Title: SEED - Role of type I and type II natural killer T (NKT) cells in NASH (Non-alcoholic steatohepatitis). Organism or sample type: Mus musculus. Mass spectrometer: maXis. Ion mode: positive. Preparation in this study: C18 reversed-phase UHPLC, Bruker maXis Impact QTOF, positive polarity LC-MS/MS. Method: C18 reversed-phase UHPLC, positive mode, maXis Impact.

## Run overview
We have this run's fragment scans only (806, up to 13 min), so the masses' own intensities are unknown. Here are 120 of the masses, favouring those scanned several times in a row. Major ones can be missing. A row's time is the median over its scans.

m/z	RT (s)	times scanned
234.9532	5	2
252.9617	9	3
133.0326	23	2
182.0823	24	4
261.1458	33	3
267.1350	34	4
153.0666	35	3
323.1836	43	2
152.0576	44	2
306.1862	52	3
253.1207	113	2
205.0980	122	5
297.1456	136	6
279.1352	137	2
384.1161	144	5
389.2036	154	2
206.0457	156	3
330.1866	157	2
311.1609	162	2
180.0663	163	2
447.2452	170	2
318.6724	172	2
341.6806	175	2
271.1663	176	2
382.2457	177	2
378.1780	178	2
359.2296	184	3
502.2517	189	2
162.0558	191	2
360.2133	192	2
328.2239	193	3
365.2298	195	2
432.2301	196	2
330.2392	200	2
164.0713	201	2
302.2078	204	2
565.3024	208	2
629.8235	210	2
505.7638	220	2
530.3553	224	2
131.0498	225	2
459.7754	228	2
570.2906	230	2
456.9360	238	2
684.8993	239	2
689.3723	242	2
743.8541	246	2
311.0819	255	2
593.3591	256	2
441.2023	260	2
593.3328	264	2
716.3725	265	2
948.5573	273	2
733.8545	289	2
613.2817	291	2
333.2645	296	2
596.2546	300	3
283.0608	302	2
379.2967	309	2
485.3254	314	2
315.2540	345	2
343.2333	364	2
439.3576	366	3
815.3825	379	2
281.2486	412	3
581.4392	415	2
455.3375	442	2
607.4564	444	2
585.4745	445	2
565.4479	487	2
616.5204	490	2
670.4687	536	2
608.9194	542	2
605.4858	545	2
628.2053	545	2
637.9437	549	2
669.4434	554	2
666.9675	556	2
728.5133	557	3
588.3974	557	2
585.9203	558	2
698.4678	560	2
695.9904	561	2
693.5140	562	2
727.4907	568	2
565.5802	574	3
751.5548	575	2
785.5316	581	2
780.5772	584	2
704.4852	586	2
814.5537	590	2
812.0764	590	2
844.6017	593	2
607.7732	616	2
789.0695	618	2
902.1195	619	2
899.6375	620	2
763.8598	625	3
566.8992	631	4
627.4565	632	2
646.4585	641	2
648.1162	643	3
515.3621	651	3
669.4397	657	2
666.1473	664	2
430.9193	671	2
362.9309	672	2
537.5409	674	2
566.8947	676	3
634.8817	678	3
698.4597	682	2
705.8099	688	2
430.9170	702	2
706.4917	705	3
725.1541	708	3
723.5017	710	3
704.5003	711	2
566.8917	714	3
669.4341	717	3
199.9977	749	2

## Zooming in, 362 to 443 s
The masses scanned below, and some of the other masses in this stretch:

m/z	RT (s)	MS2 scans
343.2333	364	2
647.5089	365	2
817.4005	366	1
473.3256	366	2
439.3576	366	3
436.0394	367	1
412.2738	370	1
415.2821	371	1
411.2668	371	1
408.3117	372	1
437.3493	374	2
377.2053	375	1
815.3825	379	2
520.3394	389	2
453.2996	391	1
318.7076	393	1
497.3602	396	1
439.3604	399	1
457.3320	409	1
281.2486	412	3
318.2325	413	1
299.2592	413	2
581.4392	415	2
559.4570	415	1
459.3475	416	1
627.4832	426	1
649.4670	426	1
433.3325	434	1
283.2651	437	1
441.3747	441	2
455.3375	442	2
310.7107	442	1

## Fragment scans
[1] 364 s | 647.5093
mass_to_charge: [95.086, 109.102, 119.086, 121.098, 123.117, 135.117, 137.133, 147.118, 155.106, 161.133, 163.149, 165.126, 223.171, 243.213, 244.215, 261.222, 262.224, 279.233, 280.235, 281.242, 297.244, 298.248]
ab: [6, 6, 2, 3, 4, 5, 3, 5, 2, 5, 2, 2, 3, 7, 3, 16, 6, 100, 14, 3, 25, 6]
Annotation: Tentative composition C36H71O9+.
Peak assignments:
- 95.086 = C7H11+
- 109.102 = C8H13+
- 123.117 = C9H15+
- 135.117 = C10H15+
- 147.118 = C11H15+
- 161.133 = C12H17+
- 243.213 = C18H27+
- 261.222 = C18H29O+
- 279.233 = C18H31O2+
- 297.244 = C18H33O3+

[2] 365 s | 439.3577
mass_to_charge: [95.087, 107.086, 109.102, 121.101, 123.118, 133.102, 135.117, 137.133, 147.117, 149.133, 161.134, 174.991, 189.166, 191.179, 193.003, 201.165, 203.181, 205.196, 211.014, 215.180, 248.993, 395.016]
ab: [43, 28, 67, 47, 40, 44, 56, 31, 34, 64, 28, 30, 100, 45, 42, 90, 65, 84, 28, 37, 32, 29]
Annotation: The ion is C30H47O2+. Likely class: Prenol lipids.
Peak assignments:
- 95.087 = C7H11+
- 107.086 = C8H11+
- 109.102 = C8H13+
- 121.101 = C9H13+
- 123.118 = C9H15+
- 133.102 = C10H13+
- 135.117 = C10H15+
- 137.133 = C10H17+
- 147.117 = C11H15+
- 149.133 = C11H17+
- 161.134 = C12H17+
- 189.166 = C14H21+
- 191.179 = C14H23+
- 201.165 = C15H21+
- 203.181 = C15H23+
- 205.196 = C15H25+
- 215.180 = C16H23+

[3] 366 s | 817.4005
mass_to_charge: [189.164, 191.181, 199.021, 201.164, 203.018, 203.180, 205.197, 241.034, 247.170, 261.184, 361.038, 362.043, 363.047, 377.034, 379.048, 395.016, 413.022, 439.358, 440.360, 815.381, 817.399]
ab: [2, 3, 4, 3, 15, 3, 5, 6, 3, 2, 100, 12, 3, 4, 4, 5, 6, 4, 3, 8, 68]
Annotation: Tentatively Betavulgaroside IV, CC1(C)CCC2(C(=O)O)CCC3(C)C(=CCC4C5(C)CCC(OC6OC(C(=O)O)C(O)C(OC(OCC(=O)O)C(O)C(=O)O)C6O)C(C)(C)C5CCC43C)C2C1 or a related isomer (C41H62O15, [M+Na]+). Likely class: Prenol lipids.
Peak assignments:
- 203.018 = C5H8NaO7+
- 205.197 = C15H25+
- 817.399 = precursor

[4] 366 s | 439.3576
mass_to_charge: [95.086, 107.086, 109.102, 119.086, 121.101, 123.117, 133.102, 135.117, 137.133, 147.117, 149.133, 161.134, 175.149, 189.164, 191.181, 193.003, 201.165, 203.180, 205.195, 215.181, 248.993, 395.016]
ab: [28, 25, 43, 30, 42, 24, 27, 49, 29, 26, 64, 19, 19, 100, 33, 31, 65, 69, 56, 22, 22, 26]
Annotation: The ion is C30H47O2+.
Peak assignments:
- 95.086 = C7H11+
- 107.086 = C8H11+
- 109.102 = C8H13+
- 119.086 = C9H11+
- 121.101 = C9H13+
- 123.117 = C9H15+
- 133.102 = C10H13+
- 135.117 = C10H15+
- 137.133 = C10H17+
- 147.117 = C11H15+
- 149.133 = C11H17+
- 161.134 = C12H17+
- 175.149 = C13H19+
- 189.164 = C14H21+
- 191.181 = C14H23+
- 201.165 = C15H21+
- 203.180 = C15H23+
- 205.195 = C15H25+
- 215.181 = C16H23+

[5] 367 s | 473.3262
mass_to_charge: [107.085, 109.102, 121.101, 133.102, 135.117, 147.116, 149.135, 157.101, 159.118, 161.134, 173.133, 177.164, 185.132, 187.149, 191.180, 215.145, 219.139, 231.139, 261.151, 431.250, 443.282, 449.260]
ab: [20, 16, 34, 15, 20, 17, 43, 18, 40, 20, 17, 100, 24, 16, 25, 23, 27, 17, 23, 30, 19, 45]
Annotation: Ion C29H45O5+, likely [M+H]+ of C29H44O5; structure open.
Peak assignments:
- 107.085 = C8H11+
- 109.102 = C8H13+
- 121.101 = C9H13+
- 133.102 = C10H13+
- 135.117 = C10H15+
- 157.101 = C12H13+
- 159.118 = C12H15+
- 161.134 = C12H17+
- 173.133 = C13H17+
- 177.164 = C13H21+
- 187.149 = C14H19+
- 191.180 = C14H23+
- 215.145 = C15H19O+
- 219.139 = C14H19O2+
- 231.139 = C15H19O2+
- 261.151 = C16H21O3+
- 443.282 = C27H39O5+ (loss of C2H6)

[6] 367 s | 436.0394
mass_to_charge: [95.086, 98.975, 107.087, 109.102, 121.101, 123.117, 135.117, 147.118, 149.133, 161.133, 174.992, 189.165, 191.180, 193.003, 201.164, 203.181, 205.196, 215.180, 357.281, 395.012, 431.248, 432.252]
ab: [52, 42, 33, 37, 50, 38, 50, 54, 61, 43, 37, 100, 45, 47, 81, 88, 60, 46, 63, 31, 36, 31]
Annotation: Low-mass fragments fit 161.133 C12H17+, 149.133 C11H17+, 147.118 C11H15+, 135.117 C10H15+, 123.117 C9H15+, 121.101 C9H13+, 109.102 C8H13+, 107.087 C8H11+, 95.086 C7H11+.

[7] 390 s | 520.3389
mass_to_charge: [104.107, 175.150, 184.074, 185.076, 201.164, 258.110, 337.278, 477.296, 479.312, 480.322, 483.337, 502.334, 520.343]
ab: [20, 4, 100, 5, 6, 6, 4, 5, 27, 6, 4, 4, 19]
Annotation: Lipid: LPC 18:2 (C26H50NO7P, [M+H]+).
Peak assignments:
- 104.107 = C5H14NO+
- 184.074 = C5H15NO4P+
- 201.164 = C15H21+
- 258.110 = C8H21NO6P+
- 479.312 = C24H48O7P+ (loss of C2H3N)
- 502.334 = C26H49NO6P+ (loss of H2O)
- 520.343 = precursor

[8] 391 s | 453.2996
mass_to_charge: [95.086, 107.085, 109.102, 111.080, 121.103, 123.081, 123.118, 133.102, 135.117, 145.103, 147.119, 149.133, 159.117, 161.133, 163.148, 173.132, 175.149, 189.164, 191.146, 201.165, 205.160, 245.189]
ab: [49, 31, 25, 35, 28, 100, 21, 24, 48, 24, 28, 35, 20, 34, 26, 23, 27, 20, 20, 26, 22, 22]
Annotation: Tentative composition C29H41O4+.
Peak assignments:
- 95.086 = C7H11+
- 107.085 = C8H11+
- 109.102 = C8H13+
- 111.080 = C7H11O+
- 123.081 = C8H11O+
- 123.118 = C9H15+
- 133.102 = C10H13+
- 135.117 = C10H15+
- 145.103 = C11H13+
- 149.133 = C11H17+
- 159.117 = C12H15+
- 161.133 = C12H17+
- 163.148 = C12H19+
- 173.132 = C13H17+
- 175.149 = C13H19+
- 189.164 = C14H21+
- 201.165 = C15H21+
- 205.160 = C14H21O+
- 245.189 = C17H25O+

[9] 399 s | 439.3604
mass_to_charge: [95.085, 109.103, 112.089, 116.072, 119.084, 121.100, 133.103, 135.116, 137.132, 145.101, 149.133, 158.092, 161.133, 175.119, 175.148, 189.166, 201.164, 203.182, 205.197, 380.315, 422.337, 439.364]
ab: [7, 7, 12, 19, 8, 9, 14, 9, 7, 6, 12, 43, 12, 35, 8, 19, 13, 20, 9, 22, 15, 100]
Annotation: Low-mass fragments fit 161.133 C12H17+, 158.092 C6H12N3O2+, 149.133 C11H17+, 145.101 C11H13+, 133.103 C10H13+, 116.072 C5H10NO2+, 95.085 C7H11+.

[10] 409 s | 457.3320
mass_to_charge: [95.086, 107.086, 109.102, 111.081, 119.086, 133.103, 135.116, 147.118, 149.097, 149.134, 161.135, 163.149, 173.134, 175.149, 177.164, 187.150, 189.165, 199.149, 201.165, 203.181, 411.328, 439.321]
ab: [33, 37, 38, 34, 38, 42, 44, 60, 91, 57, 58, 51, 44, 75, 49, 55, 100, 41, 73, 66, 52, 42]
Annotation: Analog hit: 3-Hydroxy-11-ursen-28,13-olide | CC1CCC23CCC4(C)C5(C)CCC6C(C)(C)C(O)CCC6(C)C5C=CC4(OC2=O)C3C1C | [M+H]+ | delta +1.9793 | +O -CH2. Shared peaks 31, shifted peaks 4. Ion C29H45O4+, neutral C29H44O4. The formula is firmer than the structure.
Peak assignments:
- 95.086 = C7H11+
- 107.086 = C8H11+
- 109.102 = C8H13+
- 111.081 = C7H11O+
- 119.086 = C9H11+
- 147.118 = C11H15+
- 149.097 = C10H13O+
- 149.134 = C11H17+
- 163.149 = C12H19+
- 173.134 = C13H17+
- 175.149 = C13H19+
- 177.164 = C13H21+
- 187.150 = C14H19+
- 189.165 = C14H21+
- 201.165 = C15H21+
- 203.181 = C15H23+
- 411.328 = C28H43O2+ (loss of CH2O2)
- 439.321 = C29H43O3+ (loss of H2O)

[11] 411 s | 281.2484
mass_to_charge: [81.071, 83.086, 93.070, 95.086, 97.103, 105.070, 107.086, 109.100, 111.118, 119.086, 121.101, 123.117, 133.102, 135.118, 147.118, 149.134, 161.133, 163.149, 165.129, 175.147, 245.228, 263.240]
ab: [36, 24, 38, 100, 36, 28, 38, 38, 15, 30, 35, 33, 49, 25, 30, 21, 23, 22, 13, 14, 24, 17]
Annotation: The ion is C18H33O2+. Likely class: Fatty Acyls.
Peak assignments:
- 81.071 = C6H9+
- 83.086 = C6H11+
- 93.070 = C7H9+
- 95.086 = C7H11+
- 97.103 = C7H13+
- 105.070 = C8H9+
- 107.086 = C8H11+
- 111.118 = C8H15+
- 119.086 = C9H11+
- 121.101 = C9H13+
- 123.117 = C9H15+
- 133.102 = C10H13+
- 135.118 = C10H15+
- 147.118 = C11H15+
- 149.134 = C11H17+
- 163.149 = C12H19+
- 165.129 = C11H17O+
- 245.228 = C18H29+ (loss of 2 H2O)
- 263.240 = C18H31O+ (loss of H2O)

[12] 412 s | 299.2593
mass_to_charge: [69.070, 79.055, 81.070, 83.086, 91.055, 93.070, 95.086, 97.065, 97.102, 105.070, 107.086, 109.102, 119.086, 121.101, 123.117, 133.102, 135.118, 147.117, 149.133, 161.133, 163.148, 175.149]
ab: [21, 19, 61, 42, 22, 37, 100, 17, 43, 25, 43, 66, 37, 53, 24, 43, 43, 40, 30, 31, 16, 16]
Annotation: The ion is C18H35O3+.
Peak assignments:
- 69.070 = C5H9+
- 79.055 = C6H7+
- 81.070 = C6H9+
- 83.086 = C6H11+
- 91.055 = C7H7+
- 93.070 = C7H9+
- 95.086 = C7H11+
- 97.065 = C6H9O+
- 97.102 = C7H13+
- 105.070 = C8H9+
- 107.086 = C8H11+
- 109.102 = C8H13+
- 119.086 = C9H11+
- 121.101 = C9H13+
- 123.117 = C9H15+
- 133.102 = C10H13+
- 135.118 = C10H15+
- 147.117 = C11H15+
- 149.133 = C11H17+
- 161.133 = C12H17+
- 163.148 = C12H19+

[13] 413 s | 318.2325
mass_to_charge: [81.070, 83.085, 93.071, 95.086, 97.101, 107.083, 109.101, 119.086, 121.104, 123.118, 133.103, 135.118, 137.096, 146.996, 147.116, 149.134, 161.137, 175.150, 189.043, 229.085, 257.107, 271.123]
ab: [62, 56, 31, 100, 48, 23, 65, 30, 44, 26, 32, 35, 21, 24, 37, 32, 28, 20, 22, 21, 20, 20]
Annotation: Low-mass fragments fit 123.118 C9H15+, 109.101 C8H13+, 97.101 C7H13+, 95.086 C7H11+, 83.085 C6H11+, 81.070 C6H9+.

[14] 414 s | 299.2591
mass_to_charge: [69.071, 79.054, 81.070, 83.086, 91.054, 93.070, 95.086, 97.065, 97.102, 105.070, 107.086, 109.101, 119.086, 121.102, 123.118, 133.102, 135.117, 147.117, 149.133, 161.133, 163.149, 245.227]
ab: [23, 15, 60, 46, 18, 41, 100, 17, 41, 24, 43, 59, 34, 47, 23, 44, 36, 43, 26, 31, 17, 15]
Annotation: The ion is C18H35O3+.
Peak assignments:
- 69.071 = C5H9+
- 79.054 = C6H7+
- 81.070 = C6H9+
- 83.086 = C6H11+
- 91.054 = C7H7+
- 93.070 = C7H9+
- 95.086 = C7H11+
- 97.065 = C6H9O+
- 97.102 = C7H13+
- 105.070 = C8H9+
- 107.086 = C8H11+
- 109.101 = C8H13+
- 119.086 = C9H11+
- 121.102 = C9H13+
- 123.118 = C9H15+
- 133.102 = C10H13+
- 135.117 = C10H15+
- 147.117 = C11H15+
- 149.133 = C11H17+
- 161.133 = C12H17+
- 163.149 = C12H19+
- 245.227 = C18H29+ (loss of 3 H2O)

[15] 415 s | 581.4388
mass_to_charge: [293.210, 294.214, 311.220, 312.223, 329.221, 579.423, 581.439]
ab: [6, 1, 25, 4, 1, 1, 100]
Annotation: Ion C32H62NaO7+, likely [M+Na]+ of C32H62O7; structure open.
Peak assignments:
- 293.210 = C16H30NaO3+
- 311.220 = C16H32NaO4+
- 581.439 = precursor

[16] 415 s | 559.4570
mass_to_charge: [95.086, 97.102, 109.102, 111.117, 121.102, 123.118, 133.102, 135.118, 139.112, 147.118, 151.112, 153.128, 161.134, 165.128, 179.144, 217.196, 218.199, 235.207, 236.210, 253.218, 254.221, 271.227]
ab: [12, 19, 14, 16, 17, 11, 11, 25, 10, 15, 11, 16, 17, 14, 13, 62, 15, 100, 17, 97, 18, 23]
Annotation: Comes out with scan 15, and together they fit one molecule, C32H62O7, as [M+Na]+ there and [M+H]+ here. That would make the ion C32H63O7+.
Possible structures for C32H62O7 [M+H]+ (probability):
- O=C(O)CCCCCCCCC(O)CCCCCCOC(=O)CCCCCCCCC(O)CCCCCCO (0.07)
- O=C(O)CCCCCCCCC(CCCCCCO)OC(=O)CCCCCCCCC(O)CCCCCCO (0.06)
- none of these (0.87)
Peak assignments:
- 95.086 = C7H11+
- 97.102 = C7H13+
- 109.102 = C8H13+
- 111.117 = C8H15+
- 121.102 = C9H13+
- 123.118 = C9H15+
- 133.102 = C10H13+
- 135.118 = C10H15+
- 139.112 = C9H15O+
- 147.118 = C11H15+
- 151.112 = C10H15O+
- 153.128 = C10H17O+
- 161.134 = C12H17+
- 165.128 = C11H17O+
- 179.144 = C12H19O+
- 217.196 = C16H25+
- 235.207 = C16H27O+
- 253.218 = C16H29O2+
- 271.227 = C16H31O3+

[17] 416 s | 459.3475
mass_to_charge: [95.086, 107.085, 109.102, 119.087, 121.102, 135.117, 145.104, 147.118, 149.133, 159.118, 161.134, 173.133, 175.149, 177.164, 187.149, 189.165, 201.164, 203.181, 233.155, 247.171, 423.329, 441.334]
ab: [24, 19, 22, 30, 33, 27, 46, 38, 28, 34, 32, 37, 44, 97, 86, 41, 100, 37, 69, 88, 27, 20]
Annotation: Ion C29H47O4+, likely [M+H]+ of C29H46O4; structure open. Likely class: Prenol lipids.
Peak assignments:
- 95.086 = C7H11+
- 107.085 = C8H11+
- 109.102 = C8H13+
- 121.102 = C9H13+
- 135.117 = C10H15+
- 147.118 = C11H15+
- 149.133 = C11H17+
- 159.118 = C12H15+
- 161.134 = C12H17+
- 173.133 = C13H17+
- 175.149 = C13H19+
- 177.164 = C13H21+
- 187.149 = C14H19+
- 189.165 = C14H21+
- 201.164 = C15H21+
- 203.181 = C15H23+
- 233.155 = C15H21O2+
- 247.171 = C16H23O2+
- 423.329 = C29H43O2+ (loss of 2 H2O)

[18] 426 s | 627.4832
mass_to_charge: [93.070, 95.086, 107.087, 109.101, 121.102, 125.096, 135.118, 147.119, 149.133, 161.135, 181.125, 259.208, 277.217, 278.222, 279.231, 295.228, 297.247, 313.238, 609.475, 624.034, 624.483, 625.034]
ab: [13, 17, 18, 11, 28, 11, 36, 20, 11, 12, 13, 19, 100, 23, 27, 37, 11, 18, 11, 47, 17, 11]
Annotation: Ion C36H67O8+, likely [M+H]+ of C36H66O8; structure open.
Peak assignments:
- 93.070 = C7H9+
- 95.086 = C7H11+
- 109.101 = C8H13+
- 121.102 = C9H13+
- 125.096 = C8H13O+
- 135.118 = C10H15+
- 149.133 = C11H17+
- 259.208 = C18H27O+
- 277.217 = C18H29O2+
- 279.231 = C18H31O2+
- 295.228 = C18H31O3+
- 313.238 = C18H33O4+
- 609.475 = C36H65O7+ (loss of H2O)

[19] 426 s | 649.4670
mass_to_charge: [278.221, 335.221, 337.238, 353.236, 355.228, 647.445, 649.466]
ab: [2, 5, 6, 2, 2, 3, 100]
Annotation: Elutes with scan 18, and the two masses fit one molecule, C36H66O8, as [M+H]+ there and [M+Na]+ here. That would make the ion C36H66NaO8+.
Peak assignments:
- 353.236 = C20H33O5+
- 355.228 = C23H31O3+
- 649.466 = precursor

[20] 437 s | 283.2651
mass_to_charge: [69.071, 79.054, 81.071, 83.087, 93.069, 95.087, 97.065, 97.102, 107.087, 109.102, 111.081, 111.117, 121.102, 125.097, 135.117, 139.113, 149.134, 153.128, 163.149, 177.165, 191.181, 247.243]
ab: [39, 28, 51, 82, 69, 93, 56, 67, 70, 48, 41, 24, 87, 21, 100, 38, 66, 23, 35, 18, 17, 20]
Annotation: Ion C18H35O2+, likely [M+H]+ of C18H34O2; structure open. Likely class: Fatty Acyls.
Peak assignments:
- 69.071 = C5H9+
- 79.054 = C6H7+
- 81.071 = C6H9+
- 83.087 = C6H11+
- 93.069 = C7H9+
- 95.087 = C7H11+
- 97.065 = C6H9O+
- 97.102 = C7H13+
- 107.087 = C8H11+
- 109.102 = C8H13+
- 111.081 = C7H11O+
- 111.117 = C8H15+
- 121.102 = C9H13+
- 125.097 = C8H13O+
- 135.117 = C10H15+
- 139.113 = C9H15O+
- 149.134 = C11H17+
- 153.128 = C10H17O+
- 247.243 = C18H31+ (loss of 2 H2O)

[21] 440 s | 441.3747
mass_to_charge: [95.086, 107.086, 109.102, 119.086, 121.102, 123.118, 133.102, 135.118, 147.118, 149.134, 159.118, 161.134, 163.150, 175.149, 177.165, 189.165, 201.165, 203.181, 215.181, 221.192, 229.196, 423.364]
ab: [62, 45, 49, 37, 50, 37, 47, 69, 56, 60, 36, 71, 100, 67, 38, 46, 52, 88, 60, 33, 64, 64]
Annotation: [M+H]+, C30H48O2, CC1(C)C=CC2(C)CCC3(C)C(=CCC4C5(C)CCC(O)C(C)(CO)C5CCC43C)C2C1, Soyaspongenol C [level 2].
Peak assignments:
- 95.086 = C7H11+
- 107.086 = C8H11+
- 109.102 = C8H13+
- 119.086 = C9H11+
- 121.102 = C9H13+
- 123.118 = C9H15+
- 133.102 = C10H13+
- 135.118 = C10H15+
- 147.118 = C11H15+
- 149.134 = C11H17+
- 159.118 = C12H15+
- 161.134 = C12H17+
- 163.150 = C12H19+
- 175.149 = C13H19+
- 177.165 = C13H21+
- 189.165 = C14H21+
- 201.165 = C15H21+
- 203.181 = C15H23+
- 215.181 = C16H23+
- 221.192 = C15H25O+
- 229.196 = C17H25+
- 423.364 = C30H47O+ (loss of H2O)

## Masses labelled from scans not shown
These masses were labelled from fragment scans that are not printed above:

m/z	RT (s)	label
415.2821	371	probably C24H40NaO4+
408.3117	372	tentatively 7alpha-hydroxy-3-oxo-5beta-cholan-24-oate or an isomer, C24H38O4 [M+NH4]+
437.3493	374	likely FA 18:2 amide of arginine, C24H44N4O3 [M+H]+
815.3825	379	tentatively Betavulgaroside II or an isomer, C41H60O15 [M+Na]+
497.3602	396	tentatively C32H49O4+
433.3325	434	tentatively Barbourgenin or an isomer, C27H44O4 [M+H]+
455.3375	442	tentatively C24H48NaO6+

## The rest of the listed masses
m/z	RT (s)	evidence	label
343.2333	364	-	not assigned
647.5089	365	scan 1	tentatively C36H71O9+
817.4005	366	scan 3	tentatively Betavulgaroside IV or an isomer, C41H62O15 [M+Na]+
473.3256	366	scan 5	probably C29H44O5 [M+H]+
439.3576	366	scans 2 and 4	C30H47O2+
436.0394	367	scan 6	not assigned
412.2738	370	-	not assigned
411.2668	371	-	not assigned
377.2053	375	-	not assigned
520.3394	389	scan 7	LPC 18:2, C26H50NO7P [M+H]+
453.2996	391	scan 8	tentatively C29H41O4+
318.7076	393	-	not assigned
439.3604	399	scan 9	not assigned
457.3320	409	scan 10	probably C29H44O4 [M+H]+
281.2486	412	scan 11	C18H33O2+
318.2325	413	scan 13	not assigned
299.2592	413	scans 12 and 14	C18H35O3+
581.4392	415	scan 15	probably C32H62O7 [M+Na]+
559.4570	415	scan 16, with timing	probably [M+H]+ of the molecule that gives 581.4392 (C32H62O7)
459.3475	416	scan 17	probably C29H46O4 [M+H]+
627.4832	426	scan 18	probably C36H66O8 [M+H]+
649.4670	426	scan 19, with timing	probably [M+Na]+ of the molecule that gives 627.4832 (C36H66O8)
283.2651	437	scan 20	probably C18H34O2 [M+H]+
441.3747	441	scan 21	putatively Soyaspongenol C, C30H48O2 [M+H]+
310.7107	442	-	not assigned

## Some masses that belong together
- At 415 s, 2 masses probably come from one molecule, C32H62O7: 581.4392 [M+Na]+ and 559.4570 [M+H]+.
- At 426 s, 2 masses probably come from one molecule, C36H66O8: 627.4832 [M+H]+ and 649.4670 [M+Na]+.